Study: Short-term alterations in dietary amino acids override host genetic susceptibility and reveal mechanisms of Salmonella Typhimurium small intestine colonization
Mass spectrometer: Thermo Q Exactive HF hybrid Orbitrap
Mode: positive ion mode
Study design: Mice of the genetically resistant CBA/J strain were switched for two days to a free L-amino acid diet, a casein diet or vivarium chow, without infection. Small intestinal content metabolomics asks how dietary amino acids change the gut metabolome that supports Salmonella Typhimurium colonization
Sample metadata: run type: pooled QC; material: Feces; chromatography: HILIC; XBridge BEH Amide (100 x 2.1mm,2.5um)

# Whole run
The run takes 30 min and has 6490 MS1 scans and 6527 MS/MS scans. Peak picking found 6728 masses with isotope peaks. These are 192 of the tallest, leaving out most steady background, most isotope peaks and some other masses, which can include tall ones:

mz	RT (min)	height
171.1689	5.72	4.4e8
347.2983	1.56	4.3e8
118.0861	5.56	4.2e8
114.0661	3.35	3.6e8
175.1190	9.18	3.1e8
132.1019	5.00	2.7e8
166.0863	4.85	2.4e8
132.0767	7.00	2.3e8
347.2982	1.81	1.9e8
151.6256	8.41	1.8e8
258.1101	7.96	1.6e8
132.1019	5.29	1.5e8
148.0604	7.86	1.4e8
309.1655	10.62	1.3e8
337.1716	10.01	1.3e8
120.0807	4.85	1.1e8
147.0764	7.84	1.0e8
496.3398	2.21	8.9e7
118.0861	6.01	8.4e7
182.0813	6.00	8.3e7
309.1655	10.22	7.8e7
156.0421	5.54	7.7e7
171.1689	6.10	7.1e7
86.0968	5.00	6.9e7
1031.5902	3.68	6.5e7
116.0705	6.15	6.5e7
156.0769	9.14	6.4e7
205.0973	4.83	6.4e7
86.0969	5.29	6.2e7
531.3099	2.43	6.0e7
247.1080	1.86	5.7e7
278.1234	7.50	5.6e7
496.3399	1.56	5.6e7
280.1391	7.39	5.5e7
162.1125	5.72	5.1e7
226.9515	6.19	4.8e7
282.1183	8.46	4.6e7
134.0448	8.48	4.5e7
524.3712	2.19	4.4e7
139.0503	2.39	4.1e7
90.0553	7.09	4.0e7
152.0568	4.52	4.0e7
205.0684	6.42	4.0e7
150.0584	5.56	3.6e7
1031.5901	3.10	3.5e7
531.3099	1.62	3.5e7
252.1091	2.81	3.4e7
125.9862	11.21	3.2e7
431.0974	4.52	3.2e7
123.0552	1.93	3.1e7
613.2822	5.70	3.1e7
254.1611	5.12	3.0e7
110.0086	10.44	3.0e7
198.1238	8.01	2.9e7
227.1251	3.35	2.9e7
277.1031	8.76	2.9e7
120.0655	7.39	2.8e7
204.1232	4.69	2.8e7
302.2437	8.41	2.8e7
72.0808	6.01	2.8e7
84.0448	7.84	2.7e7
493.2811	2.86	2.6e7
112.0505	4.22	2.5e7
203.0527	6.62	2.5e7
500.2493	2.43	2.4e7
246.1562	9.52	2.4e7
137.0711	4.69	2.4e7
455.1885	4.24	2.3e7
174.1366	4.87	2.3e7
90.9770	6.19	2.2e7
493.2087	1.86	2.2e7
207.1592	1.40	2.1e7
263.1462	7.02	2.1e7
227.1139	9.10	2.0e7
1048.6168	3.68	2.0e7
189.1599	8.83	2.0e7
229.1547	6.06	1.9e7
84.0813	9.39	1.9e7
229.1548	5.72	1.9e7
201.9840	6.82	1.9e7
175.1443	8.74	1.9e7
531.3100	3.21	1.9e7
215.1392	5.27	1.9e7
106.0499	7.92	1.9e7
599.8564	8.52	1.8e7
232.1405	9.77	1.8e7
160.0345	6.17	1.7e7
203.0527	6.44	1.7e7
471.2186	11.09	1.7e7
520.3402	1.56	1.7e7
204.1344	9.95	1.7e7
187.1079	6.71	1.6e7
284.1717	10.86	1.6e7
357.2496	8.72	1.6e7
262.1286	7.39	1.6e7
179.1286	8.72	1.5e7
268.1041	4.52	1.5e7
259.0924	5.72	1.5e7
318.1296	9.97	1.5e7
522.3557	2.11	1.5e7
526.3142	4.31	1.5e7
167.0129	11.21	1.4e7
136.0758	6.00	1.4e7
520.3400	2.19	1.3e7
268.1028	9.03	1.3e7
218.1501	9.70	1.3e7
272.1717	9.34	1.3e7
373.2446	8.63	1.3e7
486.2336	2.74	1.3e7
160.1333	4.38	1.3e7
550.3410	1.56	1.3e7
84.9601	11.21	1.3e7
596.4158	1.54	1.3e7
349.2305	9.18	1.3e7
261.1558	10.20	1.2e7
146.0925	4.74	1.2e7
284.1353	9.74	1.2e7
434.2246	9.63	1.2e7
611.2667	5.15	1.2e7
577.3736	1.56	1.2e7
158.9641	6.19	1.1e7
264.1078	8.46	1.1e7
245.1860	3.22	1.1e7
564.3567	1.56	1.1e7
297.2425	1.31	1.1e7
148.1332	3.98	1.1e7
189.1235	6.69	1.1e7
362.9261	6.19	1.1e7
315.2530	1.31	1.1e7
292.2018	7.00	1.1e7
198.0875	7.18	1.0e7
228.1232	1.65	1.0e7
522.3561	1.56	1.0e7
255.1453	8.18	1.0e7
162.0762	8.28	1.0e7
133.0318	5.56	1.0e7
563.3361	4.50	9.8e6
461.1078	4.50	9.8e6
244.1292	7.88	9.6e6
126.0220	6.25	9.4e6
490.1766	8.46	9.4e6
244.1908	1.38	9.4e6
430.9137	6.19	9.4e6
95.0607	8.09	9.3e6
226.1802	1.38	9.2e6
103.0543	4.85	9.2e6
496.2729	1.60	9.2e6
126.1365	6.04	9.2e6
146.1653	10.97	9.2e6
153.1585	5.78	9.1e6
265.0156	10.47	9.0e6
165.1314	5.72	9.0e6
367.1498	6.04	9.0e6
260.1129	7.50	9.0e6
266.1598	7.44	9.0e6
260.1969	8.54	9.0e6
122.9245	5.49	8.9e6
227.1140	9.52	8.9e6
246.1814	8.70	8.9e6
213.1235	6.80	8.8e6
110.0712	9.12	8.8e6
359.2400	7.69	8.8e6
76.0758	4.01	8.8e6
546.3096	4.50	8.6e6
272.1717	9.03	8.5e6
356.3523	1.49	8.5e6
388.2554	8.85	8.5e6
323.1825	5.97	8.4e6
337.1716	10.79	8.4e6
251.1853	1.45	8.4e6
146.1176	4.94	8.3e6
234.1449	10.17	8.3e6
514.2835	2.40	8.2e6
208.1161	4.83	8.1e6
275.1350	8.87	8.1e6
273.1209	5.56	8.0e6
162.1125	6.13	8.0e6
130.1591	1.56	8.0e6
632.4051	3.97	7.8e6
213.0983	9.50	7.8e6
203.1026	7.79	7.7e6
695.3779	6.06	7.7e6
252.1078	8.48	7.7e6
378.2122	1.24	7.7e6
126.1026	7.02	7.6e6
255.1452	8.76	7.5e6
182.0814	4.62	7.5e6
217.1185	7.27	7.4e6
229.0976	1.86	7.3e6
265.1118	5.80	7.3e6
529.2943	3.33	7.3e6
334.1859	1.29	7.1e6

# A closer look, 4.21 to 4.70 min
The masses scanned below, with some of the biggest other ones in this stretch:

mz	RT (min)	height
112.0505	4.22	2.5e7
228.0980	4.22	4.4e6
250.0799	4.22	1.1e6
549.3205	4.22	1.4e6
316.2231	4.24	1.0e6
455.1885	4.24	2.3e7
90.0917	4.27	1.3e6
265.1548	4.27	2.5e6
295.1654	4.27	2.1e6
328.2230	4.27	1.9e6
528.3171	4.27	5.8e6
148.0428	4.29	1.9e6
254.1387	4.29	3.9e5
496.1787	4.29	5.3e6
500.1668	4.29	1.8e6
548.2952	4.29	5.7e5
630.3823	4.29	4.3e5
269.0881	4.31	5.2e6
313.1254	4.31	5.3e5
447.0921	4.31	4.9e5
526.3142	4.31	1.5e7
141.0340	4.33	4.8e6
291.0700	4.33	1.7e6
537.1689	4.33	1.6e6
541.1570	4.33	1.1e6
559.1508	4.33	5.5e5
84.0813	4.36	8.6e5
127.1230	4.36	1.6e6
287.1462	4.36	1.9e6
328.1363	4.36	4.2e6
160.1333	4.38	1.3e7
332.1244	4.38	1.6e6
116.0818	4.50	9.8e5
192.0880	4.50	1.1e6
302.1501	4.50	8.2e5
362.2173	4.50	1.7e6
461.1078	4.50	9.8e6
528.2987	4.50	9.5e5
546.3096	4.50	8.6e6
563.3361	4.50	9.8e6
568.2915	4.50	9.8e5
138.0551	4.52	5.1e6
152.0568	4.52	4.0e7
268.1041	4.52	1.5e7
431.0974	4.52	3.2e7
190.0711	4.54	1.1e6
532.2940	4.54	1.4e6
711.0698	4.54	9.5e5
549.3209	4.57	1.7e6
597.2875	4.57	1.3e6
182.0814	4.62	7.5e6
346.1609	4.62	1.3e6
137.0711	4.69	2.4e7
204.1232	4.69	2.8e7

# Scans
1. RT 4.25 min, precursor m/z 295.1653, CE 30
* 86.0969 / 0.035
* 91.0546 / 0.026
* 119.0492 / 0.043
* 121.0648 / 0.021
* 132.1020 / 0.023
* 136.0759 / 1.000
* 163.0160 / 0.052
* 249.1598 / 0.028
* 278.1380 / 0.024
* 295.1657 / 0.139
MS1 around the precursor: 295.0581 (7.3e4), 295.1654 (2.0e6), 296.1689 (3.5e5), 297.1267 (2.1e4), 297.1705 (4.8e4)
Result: [M+H]+ of C15H22N2O4: H-Tyr-Leu-OH, CC(C)CC(NC(=O)C(N)Cc1ccc(O)cc1)C(=O)O, or an isomer much like it. Confidence 0.93. Likely class: Carboxylic acids and derivatives.
Assigned peaks: 295.1657: precursor; 136.0759: C8H10NO+ (C7H13NO3 lost); 119.0492: C8H7O+ (C7H16N2O3 lost)
Structure candidates for C15H22N2O4 [M+H]+, most likely first: H-Tyr-Leu-OH, CC(C)CC(NC(=O)C(N)Cc1ccc(O)cc1)C(=O)O, p=0.40; H-Tyr-Ile-OH, CCC(C)C(NC(=O)C(N)Cc1ccc(O)cc1)C(=O)O, p=0.09; not listed, p=0.51

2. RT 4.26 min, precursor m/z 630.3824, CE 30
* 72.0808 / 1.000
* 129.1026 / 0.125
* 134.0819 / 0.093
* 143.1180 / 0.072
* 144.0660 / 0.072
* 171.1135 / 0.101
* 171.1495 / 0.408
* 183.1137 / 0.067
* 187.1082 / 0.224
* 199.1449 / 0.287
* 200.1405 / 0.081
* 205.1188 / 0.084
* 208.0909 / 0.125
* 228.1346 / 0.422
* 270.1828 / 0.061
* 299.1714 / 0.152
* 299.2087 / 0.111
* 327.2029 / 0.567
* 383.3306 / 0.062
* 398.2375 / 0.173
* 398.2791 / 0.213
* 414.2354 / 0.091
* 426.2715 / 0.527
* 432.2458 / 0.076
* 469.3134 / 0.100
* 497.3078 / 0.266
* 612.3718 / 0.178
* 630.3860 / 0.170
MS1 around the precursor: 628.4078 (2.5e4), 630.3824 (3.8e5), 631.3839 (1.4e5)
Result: Neutral losses: H2O to 612.3718. Fragments with one fitting formula: 171.1495 C9H19N2O+, 171.1135 C8H15N2O2+, 144.0660 C6H10NO3+, 143.1180 C7H15N2O+, 129.1026 C6H13N2O+, 72.0808 C4H10N+.

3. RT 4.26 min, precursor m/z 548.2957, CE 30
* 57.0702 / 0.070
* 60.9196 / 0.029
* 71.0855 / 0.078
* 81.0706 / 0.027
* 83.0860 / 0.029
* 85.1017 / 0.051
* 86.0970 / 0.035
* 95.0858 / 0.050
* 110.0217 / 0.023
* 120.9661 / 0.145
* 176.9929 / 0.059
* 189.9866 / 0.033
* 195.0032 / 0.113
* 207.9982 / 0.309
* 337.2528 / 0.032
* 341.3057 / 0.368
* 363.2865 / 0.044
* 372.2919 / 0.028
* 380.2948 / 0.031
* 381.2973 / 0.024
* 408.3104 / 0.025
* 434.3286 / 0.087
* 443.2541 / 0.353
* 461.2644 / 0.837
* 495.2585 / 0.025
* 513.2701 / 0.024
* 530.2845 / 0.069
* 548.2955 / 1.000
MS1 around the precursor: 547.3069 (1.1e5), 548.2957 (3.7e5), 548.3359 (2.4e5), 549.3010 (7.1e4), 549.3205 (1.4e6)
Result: Tentatively the lipid LPS 18:0 (C24H48NO9P, [M+Na]+). Confidence 0.69.
Assigned peaks: 548.2955: precursor; 530.2845: C24H46NNaO8P+ (H2O lost); 461.2644: C21H43NaO7P+ (C3H5NO2 lost); 443.2541: C21H41NaO6P+ (C3H7NO3 lost); 363.2865: C21H40NaO3+ (C3H8NO6P lost); 341.3057: C21H41O3+; 207.9982: C3H8NNaO6P+; 195.0032: C3H9NaO6P+; 176.9929: C3H7NaO5P+; 95.0858: C7H11+; 86.0970: C5H12N+; 85.1017: C6H13+; 71.0855: C5H11+; 57.0702: C4H9+

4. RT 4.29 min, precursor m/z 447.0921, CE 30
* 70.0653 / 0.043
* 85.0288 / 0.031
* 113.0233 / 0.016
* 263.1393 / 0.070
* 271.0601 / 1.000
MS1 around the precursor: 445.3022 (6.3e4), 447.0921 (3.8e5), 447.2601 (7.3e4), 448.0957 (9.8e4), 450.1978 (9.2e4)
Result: Ion formula C21H19O11+; adduct and structure open. Confidence 1.00.
Assigned peaks: 271.0601: C15H11O5+ (C6H8O6 lost)

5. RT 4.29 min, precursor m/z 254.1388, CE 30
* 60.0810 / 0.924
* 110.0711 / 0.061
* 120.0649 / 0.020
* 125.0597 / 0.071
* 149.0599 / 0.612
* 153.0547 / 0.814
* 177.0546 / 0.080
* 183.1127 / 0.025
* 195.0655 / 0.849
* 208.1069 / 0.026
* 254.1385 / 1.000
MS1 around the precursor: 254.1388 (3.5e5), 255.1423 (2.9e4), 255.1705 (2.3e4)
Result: Ion formula C13H20NO4+; adduct and structure open. Confidence 0.99.
Assigned peaks: 254.1385: precursor; 195.0655: C10H11O4+ (C3H9N lost); 177.0546: C10H9O3+; 153.0547: C8H9O3+ (C5H11NO lost); 149.0599: C9H9O2+ (C4H11NO2 lost); 125.0597: C7H9O2+ (C6H11NO2 lost); 60.0810: C3H10N+ (C10H10O4 lost)

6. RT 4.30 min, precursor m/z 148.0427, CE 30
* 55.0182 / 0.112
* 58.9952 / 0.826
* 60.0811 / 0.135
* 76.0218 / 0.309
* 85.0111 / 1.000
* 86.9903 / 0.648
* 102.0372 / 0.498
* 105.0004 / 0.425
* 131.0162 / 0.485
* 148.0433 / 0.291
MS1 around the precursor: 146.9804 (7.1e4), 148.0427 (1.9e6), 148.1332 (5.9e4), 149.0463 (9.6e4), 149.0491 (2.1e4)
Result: Ion formula C5H10NO2S+; adduct and structure open. Confidence 1.00.
Assigned peaks: 148.0433: precursor; 131.0162: C5H7O2S+ (NH3 lost); 105.0004: C3H5O2S+ (C2H5N lost); 102.0372: C4H8NS+ (CH2O2 lost); 86.9903: C3H3OS+ (C2H7NO lost); 85.0111: C4H5S+ (CH5NO2 lost); 76.0218: C2H6NS+ (C3H4O2 lost); 60.0811: C3H10N+ (C2O2S lost); 58.9952: C2H3S+ (C3H7NO2 lost); 55.0182: C3H3O+ (C2H7NOS lost)

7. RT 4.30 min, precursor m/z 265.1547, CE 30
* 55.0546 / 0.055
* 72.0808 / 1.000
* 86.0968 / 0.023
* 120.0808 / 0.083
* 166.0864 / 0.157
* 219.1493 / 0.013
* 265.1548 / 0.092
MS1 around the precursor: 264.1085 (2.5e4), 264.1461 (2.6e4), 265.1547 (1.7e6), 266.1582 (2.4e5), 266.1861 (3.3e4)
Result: Level 2: Valylphenylalanine | C14H20N2O3 | [M+H]+ | CC(C)C(N)C(=O)NC(Cc1ccccc1)C(=O)O.
Assigned peaks: 265.1548: precursor; 219.1493: C13H19N2O+ (CH2O2 lost); 166.0864: C9H12NO2+ (C5H9NO lost); 120.0808: C8H10N+ phenylalanine immonium; 72.0808: C4H10N+ valine immonium; 55.0546: C4H7+

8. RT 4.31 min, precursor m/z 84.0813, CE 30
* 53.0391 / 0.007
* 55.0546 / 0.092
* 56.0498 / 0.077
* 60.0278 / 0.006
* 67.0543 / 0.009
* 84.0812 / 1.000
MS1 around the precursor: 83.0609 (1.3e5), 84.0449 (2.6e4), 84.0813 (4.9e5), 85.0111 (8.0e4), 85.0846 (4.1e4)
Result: Neutral losses: NH3 to 67.0543, C2H4 to 56.0498. Fragments with one fitting formula: 67.0543 C5H7+, 56.0498 C3H6N+, 55.0546 C4H7+, 53.0391 C4H5+.

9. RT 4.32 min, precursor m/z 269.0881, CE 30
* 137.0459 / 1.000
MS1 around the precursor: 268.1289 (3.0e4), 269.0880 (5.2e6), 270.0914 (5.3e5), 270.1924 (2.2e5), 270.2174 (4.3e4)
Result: [M+H]+ of C10H12N4O5, probably Inosine, O=c1nc[nH]c2c1ncn2C1OC(CO)C(O)C1O. A better scan would help confirm this. Confidence 0.75.
Assigned peaks: 137.0459: C5H5N4O+ (C5H8O4 lost)
Structure candidates for C10H12N4O5 [M+H]+, most likely first: Inosine, O=c1nc[nH]c2c1ncn2C1OC(CO)C(O)C1O, p=0.75; Allopurinol riboside, OCC1OC(n2ncc3c(O)ncnc32)C(O)C1O, p=0.03; not listed, p=0.22

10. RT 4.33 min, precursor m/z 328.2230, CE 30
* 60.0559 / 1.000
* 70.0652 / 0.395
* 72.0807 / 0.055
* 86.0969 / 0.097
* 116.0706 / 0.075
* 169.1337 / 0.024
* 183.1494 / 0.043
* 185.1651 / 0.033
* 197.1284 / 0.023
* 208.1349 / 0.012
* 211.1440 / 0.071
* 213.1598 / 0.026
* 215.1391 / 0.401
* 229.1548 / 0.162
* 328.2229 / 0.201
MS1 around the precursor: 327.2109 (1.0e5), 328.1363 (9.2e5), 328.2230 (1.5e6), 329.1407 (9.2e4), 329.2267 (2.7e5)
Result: Tentative composition C16H30N3O4+. Confidence 0.89.
Assigned peaks: 328.2229: precursor; 229.1548: C11H21N2O3+ (C5H9NO lost); 215.1391: C10H19N2O3+ (C6H11NO lost); 211.1440: C11H19N2O2+ (C5H11NO2 lost); 183.1494: C10H19N2O+ (C6H11NO3 lost); 116.0706: C5H10NO2+; 86.0969: C5H12N+; 72.0807: C4H10N+; 70.0652: C4H8N+

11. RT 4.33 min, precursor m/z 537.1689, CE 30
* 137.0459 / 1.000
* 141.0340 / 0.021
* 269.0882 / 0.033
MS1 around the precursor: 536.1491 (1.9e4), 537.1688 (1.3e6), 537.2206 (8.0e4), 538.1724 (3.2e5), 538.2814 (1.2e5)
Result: Elutes with scan 9, and together they fit one molecule, C10H12N4O5, as [M+H]+ there and [2M+H]+ here. [2M+H]+ of C10H12N4O5; best candidate, uncertain: Inosine, O=c1nc[nH]c2c1ncn2C1OC(CO)C(O)C1O. This ion alone may not settle the call. Confidence 0.68.
Assigned peaks: 137.0459: C5H5N4O+

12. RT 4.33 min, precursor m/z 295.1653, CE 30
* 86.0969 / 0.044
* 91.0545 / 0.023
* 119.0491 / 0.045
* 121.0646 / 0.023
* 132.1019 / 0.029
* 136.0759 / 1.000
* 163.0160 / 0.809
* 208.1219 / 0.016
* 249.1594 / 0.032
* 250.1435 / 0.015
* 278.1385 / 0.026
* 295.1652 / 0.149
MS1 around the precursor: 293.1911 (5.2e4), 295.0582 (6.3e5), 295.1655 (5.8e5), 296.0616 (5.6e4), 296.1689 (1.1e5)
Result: Likely H-Tyr-Leu-OH, CC(C)CC(NC(=O)C(N)Cc1ccc(O)cc1)C(=O)O or a close isomer (C15H22N2O4, [M+H]+). Confidence 0.85. The spectrum may be mixed.
Assigned peaks: 295.1652: precursor; 136.0759: C8H10NO+ (C7H13NO3 lost); 119.0491: C8H7O+ (C7H16N2O3 lost); 86.0969: C5H12N+
Structure candidates for C15H22N2O4 [M+H]+, most likely first: H-Tyr-Leu-OH, CC(C)CC(NC(=O)C(N)Cc1ccc(O)cc1)C(=O)O, p=0.27; H-Tyr-Ile-OH, CCC(C)C(NC(=O)C(N)Cc1ccc(O)cc1)C(=O)O, p=0.11; not listed, p=0.62

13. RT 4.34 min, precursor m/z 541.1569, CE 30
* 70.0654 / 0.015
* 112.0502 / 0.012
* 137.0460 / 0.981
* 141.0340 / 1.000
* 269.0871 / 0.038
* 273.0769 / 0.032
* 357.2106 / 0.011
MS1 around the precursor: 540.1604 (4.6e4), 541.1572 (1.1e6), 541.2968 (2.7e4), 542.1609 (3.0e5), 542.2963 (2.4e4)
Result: Ion C23H27F2N4O7S+; neutral C23H26F2N4O7S, RDBE 12; structure open.
Assigned peaks: 137.0460: C5H5N4O+

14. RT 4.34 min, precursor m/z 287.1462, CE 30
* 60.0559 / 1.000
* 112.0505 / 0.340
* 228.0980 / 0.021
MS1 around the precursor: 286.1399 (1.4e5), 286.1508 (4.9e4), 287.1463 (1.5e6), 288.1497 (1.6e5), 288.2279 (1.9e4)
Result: Ion formula C10H19N6O4+; adduct and structure open. Confidence 0.98.
Assigned peaks: 112.0505: C4H6N3O+ (C6H13N3O3 lost)

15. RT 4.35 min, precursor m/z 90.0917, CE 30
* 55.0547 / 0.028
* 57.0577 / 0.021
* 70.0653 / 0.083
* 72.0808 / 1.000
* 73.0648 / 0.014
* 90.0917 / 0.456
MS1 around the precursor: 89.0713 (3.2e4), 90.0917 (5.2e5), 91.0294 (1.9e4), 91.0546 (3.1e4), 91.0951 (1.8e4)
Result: [M+H]+ of C4H11NO, probably Dimethylethanolamine, CN(C)CCO. Confidence 0.77.
Assigned peaks: 90.0917: precursor; 72.0808: C4H10N+ (H2O lost)
Structure candidates for C4H11NO [M+H]+, most likely first: Dimethylethanolamine, CN(C)CCO, p=0.77; not listed, p=0.23

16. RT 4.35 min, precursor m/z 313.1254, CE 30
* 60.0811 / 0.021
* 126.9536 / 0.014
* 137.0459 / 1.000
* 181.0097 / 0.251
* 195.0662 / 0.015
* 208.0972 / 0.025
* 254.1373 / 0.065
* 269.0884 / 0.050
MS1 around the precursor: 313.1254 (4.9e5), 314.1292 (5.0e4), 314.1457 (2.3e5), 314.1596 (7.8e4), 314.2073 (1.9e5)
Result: Fragments with one fitting formula: 137.0459 C5H5N4O+. Candidate ion formulas, none certain: C11H25N2O4S2+ 0.29; C11H17N6O5+ 0.16.

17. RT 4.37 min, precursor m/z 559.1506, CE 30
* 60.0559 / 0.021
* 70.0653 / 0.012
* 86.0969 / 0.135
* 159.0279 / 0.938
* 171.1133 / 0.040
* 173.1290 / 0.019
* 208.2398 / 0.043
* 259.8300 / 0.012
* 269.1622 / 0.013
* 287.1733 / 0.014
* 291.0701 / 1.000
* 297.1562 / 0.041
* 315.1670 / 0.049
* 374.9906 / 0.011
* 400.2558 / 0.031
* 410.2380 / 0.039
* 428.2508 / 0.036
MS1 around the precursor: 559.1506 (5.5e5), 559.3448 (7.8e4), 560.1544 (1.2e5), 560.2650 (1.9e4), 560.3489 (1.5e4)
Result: Comes out with scan 9, and the two masses fit one molecule, C10H12N4O5, as [M+H]+ there and [2M+Na]+ here. So this ion is probably C20H24N8NaO10+.
Assigned peaks: 297.1562: C13H21N4O4+; 291.0701: C10H12N4NaO5+; 159.0279: C5H4N4NaO+; 86.0969: C5H12N+

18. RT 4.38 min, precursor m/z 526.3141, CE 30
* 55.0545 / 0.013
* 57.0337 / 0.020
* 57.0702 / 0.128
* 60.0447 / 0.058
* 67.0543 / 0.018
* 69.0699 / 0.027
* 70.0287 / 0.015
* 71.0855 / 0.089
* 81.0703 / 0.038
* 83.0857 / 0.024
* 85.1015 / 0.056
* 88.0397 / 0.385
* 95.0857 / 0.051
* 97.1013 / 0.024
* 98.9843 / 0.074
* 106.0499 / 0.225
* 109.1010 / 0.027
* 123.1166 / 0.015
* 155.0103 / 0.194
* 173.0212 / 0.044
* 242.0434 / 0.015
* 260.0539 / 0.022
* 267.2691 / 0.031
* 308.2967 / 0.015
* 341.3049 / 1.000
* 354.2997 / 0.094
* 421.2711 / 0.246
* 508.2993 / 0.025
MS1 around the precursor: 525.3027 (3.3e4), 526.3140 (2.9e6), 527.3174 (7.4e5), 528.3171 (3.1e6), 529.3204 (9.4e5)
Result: Elutes with scan 3, and together they fit one molecule, C24H48NO9P, as [M+Na]+ there and [M+H]+ here. Tentatively the lipid LPS 18:0 (C24H48NO9P, [M+H]+). Confidence 0.70.
Assigned peaks: 421.2711: C21H42O6P+ (C3H7NO3 lost); 354.2997: C21H40NO3+ (C3H9O6P lost); 341.3049: C21H41O3+ (C3H8NO6P lost); 173.0212: C3H10O6P+; 155.0103: C3H8O5P+; 106.0499: C3H8NO3+; 98.9843: H4O4P+; 95.0857: C7H11+; 88.0397: C3H6NO2+; 85.1015: C6H13+; 71.0855: C5H11+; 60.0447: C2H6NO+; 57.0702: C4H9+

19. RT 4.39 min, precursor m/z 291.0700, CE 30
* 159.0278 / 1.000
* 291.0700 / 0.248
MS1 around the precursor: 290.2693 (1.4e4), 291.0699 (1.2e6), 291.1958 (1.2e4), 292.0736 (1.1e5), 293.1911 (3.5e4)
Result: Appears at about the same time as scan 9, and the two masses fit one molecule, C10H12N4O5, as [M+H]+ there and [M+Na]+ here. [M+Na]+ of C10H12N4O5, probably Inosine, O=c1nc[nH]c2c1ncn2C1OC(CO)C(O)C1O. Confidence 0.74. Likely class: Purine nucleosides. This ion alone may not settle the call.
Assigned peaks: 291.0700: precursor; 159.0278: C5H4N4NaO+ (C5H8O4 lost)

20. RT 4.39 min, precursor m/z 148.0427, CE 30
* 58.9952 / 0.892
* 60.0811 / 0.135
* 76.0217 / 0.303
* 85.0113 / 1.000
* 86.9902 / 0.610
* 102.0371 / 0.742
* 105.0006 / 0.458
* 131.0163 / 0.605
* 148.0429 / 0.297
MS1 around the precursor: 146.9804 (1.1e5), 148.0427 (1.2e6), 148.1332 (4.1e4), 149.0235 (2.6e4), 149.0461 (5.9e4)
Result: [M+H]+ of C5H9NO2S; best candidate, uncertain: 2-methyl-1,3-thiazolidine-4-carboxylic acid, CC1NC(C(=O)O)CS1. Confidence 0.70.
Assigned peaks: 148.0429: precursor; 131.0163: C5H7O2S+ (NH3 lost); 105.0006: C3H5O2S+ (C2H5N lost); 102.0371: C4H8NS+ (CH2O2 lost); 86.9902: C3H3OS+ (C2H7NO lost); 85.0113: C4H5S+ (CH5NO2 lost); 76.0217: C2H6NS+ (C3H4O2 lost); 60.0811: C3H10N+ (C2O2S lost); 58.9952: C2H3S+ (C3H7NO2 lost)
Structure candidates for C5H9NO2S [M+H]+, most likely first: 2-methyl-1,3-thiazolidine-4-carboxylic acid, CC1NC(C(=O)O)CS1, p=0.70; not listed, p=0.30

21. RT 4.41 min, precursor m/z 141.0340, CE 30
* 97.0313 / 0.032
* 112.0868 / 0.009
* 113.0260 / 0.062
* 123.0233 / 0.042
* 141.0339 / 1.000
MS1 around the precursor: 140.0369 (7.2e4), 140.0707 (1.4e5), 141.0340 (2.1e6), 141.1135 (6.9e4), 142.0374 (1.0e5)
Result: Reads as aluminium adduct ion (AlC2H10O5+). Confidence 0.57.

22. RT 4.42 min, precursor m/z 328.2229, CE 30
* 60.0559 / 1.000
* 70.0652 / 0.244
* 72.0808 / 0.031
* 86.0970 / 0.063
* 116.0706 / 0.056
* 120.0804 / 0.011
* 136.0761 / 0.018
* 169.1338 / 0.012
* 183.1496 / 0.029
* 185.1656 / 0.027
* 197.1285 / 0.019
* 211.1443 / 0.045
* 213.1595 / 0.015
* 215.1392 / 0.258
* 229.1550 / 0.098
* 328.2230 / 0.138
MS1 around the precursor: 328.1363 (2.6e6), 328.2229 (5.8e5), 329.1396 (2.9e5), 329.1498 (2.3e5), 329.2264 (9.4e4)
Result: Tentative composition C16H30N3O4+. Confidence 0.89. The spectrum may be mixed.
Assigned peaks: 328.2230: precursor; 229.1550: C11H21N2O3+ (C5H9NO lost); 215.1392: C10H19N2O3+ (C6H11NO lost); 211.1443: C11H19N2O2+ (C5H11NO2 lost); 116.0706: C5H10NO2+; 86.0970: C5H12N+; 70.0652: C4H8N+

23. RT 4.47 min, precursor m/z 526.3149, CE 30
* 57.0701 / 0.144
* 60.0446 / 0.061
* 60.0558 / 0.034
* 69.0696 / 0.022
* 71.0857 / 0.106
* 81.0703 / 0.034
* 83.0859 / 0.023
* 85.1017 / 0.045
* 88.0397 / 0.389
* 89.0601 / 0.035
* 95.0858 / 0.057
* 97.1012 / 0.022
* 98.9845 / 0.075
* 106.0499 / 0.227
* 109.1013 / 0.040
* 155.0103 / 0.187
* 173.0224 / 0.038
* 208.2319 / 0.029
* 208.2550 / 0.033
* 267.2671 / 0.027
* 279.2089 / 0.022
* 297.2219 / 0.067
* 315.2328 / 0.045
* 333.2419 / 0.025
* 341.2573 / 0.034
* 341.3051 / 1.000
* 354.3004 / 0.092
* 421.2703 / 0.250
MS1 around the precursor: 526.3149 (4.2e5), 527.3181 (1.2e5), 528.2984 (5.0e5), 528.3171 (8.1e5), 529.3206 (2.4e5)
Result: This mass peaks at the same time as that of scan 3, and together they fit one molecule, C24H48NO9P, as [M+Na]+ there and [M+H]+ here. Tentatively the lipid LPS 18:0 (C24H48NO9P, [M+H]+). Confidence 0.69.
Assigned peaks: 354.3004: C21H40NO3+ (C3H9O6P lost); 341.3051: C21H41O3+ (C3H8NO6P lost); 315.2328: C21H31O2+; 297.2219: C21H29O+; 155.0103: C3H8O5P+; 109.1013: C8H13+; 106.0499: C3H8NO3+; 98.9845: H4O4P+; 95.0858: C7H11+; 88.0397: C3H6NO2+; 85.1017: C6H13+; 71.0857: C5H11+; 60.0446: C2H6NO+; 57.0701: C4H9+

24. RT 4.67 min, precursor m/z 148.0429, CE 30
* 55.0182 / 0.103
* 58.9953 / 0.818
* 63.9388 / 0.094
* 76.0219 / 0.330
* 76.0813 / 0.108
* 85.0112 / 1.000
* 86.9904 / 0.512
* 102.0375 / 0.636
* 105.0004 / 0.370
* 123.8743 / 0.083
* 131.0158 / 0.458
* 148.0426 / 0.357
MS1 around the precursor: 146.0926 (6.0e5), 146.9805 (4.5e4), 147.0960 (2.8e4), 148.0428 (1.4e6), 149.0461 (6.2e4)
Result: [M+H]+ of C5H9NO2S; best candidate, uncertain: 2-methyl-1,3-thiazolidine-4-carboxylic acid, CC1NC(C(=O)O)CS1. Confidence 0.69. Likely class: Carboxylic acids and derivatives.
Assigned peaks: 148.0426: precursor; 131.0158: C5H7O2S+ (NH3 lost); 105.0004: C3H5O2S+ (C2H5N lost); 102.0375: C4H8NS+ (CH2O2 lost); 86.9904: C3H3OS+ (C2H7NO lost); 85.0112: C4H5S+ (CH5NO2 lost); 76.0219: C2H6NS+ (C3H4O2 lost); 58.9953: C2H3S+ (C3H7NO2 lost); 55.0182: C3H3O+ (C2H7NOS lost)
Structure candidates for C5H9NO2S [M+H]+, most likely first: 2-methyl-1,3-thiazolidine-4-carboxylic acid, CC1NC(C(=O)O)CS1, p=0.69; not listed, p=0.31

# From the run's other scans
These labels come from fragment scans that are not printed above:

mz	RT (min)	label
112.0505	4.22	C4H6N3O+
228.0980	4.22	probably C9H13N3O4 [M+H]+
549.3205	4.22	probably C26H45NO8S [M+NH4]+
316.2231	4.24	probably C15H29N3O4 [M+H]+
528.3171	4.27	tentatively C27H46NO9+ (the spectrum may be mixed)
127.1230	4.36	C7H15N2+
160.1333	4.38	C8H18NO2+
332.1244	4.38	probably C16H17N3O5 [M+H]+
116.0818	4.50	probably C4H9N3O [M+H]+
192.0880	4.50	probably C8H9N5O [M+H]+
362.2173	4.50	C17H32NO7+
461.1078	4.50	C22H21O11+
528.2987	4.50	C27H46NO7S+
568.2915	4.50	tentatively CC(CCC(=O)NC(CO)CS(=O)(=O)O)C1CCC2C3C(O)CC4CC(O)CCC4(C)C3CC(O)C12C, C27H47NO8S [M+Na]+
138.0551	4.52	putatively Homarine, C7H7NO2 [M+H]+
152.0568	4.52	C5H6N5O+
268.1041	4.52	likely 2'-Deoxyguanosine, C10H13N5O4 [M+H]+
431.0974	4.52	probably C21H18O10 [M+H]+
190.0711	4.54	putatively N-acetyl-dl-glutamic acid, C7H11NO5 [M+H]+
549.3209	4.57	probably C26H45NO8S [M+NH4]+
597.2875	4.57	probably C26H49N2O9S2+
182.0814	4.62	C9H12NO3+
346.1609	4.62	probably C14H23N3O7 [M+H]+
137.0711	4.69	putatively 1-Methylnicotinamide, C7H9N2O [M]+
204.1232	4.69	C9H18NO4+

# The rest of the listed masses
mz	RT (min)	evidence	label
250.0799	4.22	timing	probably [M+Na]+ of the molecule that gives 228.0980 (C9H13N3O4)
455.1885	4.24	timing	probably [2M+H]+ of the molecule that gives 228.0980 (C9H13N3O4)
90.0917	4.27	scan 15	likely Dimethylethanolamine, C4H11NO [M+H]+
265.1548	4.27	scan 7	putatively Valylphenylalanine, C14H20N2O3 [M+H]+
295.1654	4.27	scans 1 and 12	H-Tyr-Leu-OH or an isomer, C15H22N2O4 [M+H]+
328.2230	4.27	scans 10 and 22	tentatively C16H30N3O4+
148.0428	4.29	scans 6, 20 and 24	tentatively 2-methyl-1,3-thiazolidine-4-carboxylic acid, C5H9NO2S [M+H]+
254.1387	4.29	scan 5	C13H20NO4+
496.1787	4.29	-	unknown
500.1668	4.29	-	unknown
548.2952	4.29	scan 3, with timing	probably [M+Na]+ of the molecule that gives 526.3142 (tentatively LPS 18:0)
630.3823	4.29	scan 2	unknown
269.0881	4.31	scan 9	likely Inosine, C10H12N4O5 [M+H]+
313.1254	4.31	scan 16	unknown
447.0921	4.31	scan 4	C21H19O11+
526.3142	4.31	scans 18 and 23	tentatively LPS 18:0, C24H48NO9P [M+H]+
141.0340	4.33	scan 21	probably an aluminium adduct ion
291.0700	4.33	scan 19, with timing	probably [M+Na]+ of the molecule that gives 269.0881 (likely Inosine)
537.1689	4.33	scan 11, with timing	probably [2M+H]+ of the molecule that gives 269.0881 (likely Inosine)
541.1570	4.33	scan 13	C23H27F2N4O7S+
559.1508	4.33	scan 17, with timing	probably [2M+Na]+ of the molecule that gives 269.0881 (likely Inosine)
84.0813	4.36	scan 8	unknown
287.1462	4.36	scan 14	C10H19N6O4+
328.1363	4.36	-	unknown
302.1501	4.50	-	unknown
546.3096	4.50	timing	probably [M+H]+ of the molecule that gives 568.2915 (C27H47NO8S)
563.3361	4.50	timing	probably [M+NH4]+ of the molecule that gives 568.2915 (C27H47NO8S)
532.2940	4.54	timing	probably [M+H]+ of the molecule that gives 549.3209 (C26H45NO8S)
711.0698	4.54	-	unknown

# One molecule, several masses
- At 4.22 min, 3 masses probably come from one molecule, C9H13N3O4: 228.0980 [M+H]+, 250.0799 [M+Na]+ and 455.1885 [2M+H]+.
- At 4.31 min, 4 masses probably come from one molecule, likely Inosine (C10H12N4O5): 269.0881 [M+H]+, 291.0700 [M+Na]+, 537.1689 [2M+H]+ and 559.1508 [2M+Na]+.
- At 4.31 min, 2 masses probably come from one molecule, tentatively LPS 18:0 (C24H48NO9P): 526.3142 [M+H]+ and 548.2952 [M+Na]+.
- At 4.50 min, 3 masses probably come from one molecule, tentatively CC(CCC(=O)NC(CO)CS(=O)(=O)O)C1CCC2C3C(O)CC4CC(O)CCC4(C)C3CC(O)C12C (C27H47NO8S): 568.2915 [M+Na]+, 546.3096 [M+H]+ and 563.3361 [M+NH4]+.
- At 4.57 min, 2 masses probably come from one molecule, C26H45NO8S: 549.3209 [M+NH4]+ and 532.2940 [M+H]+.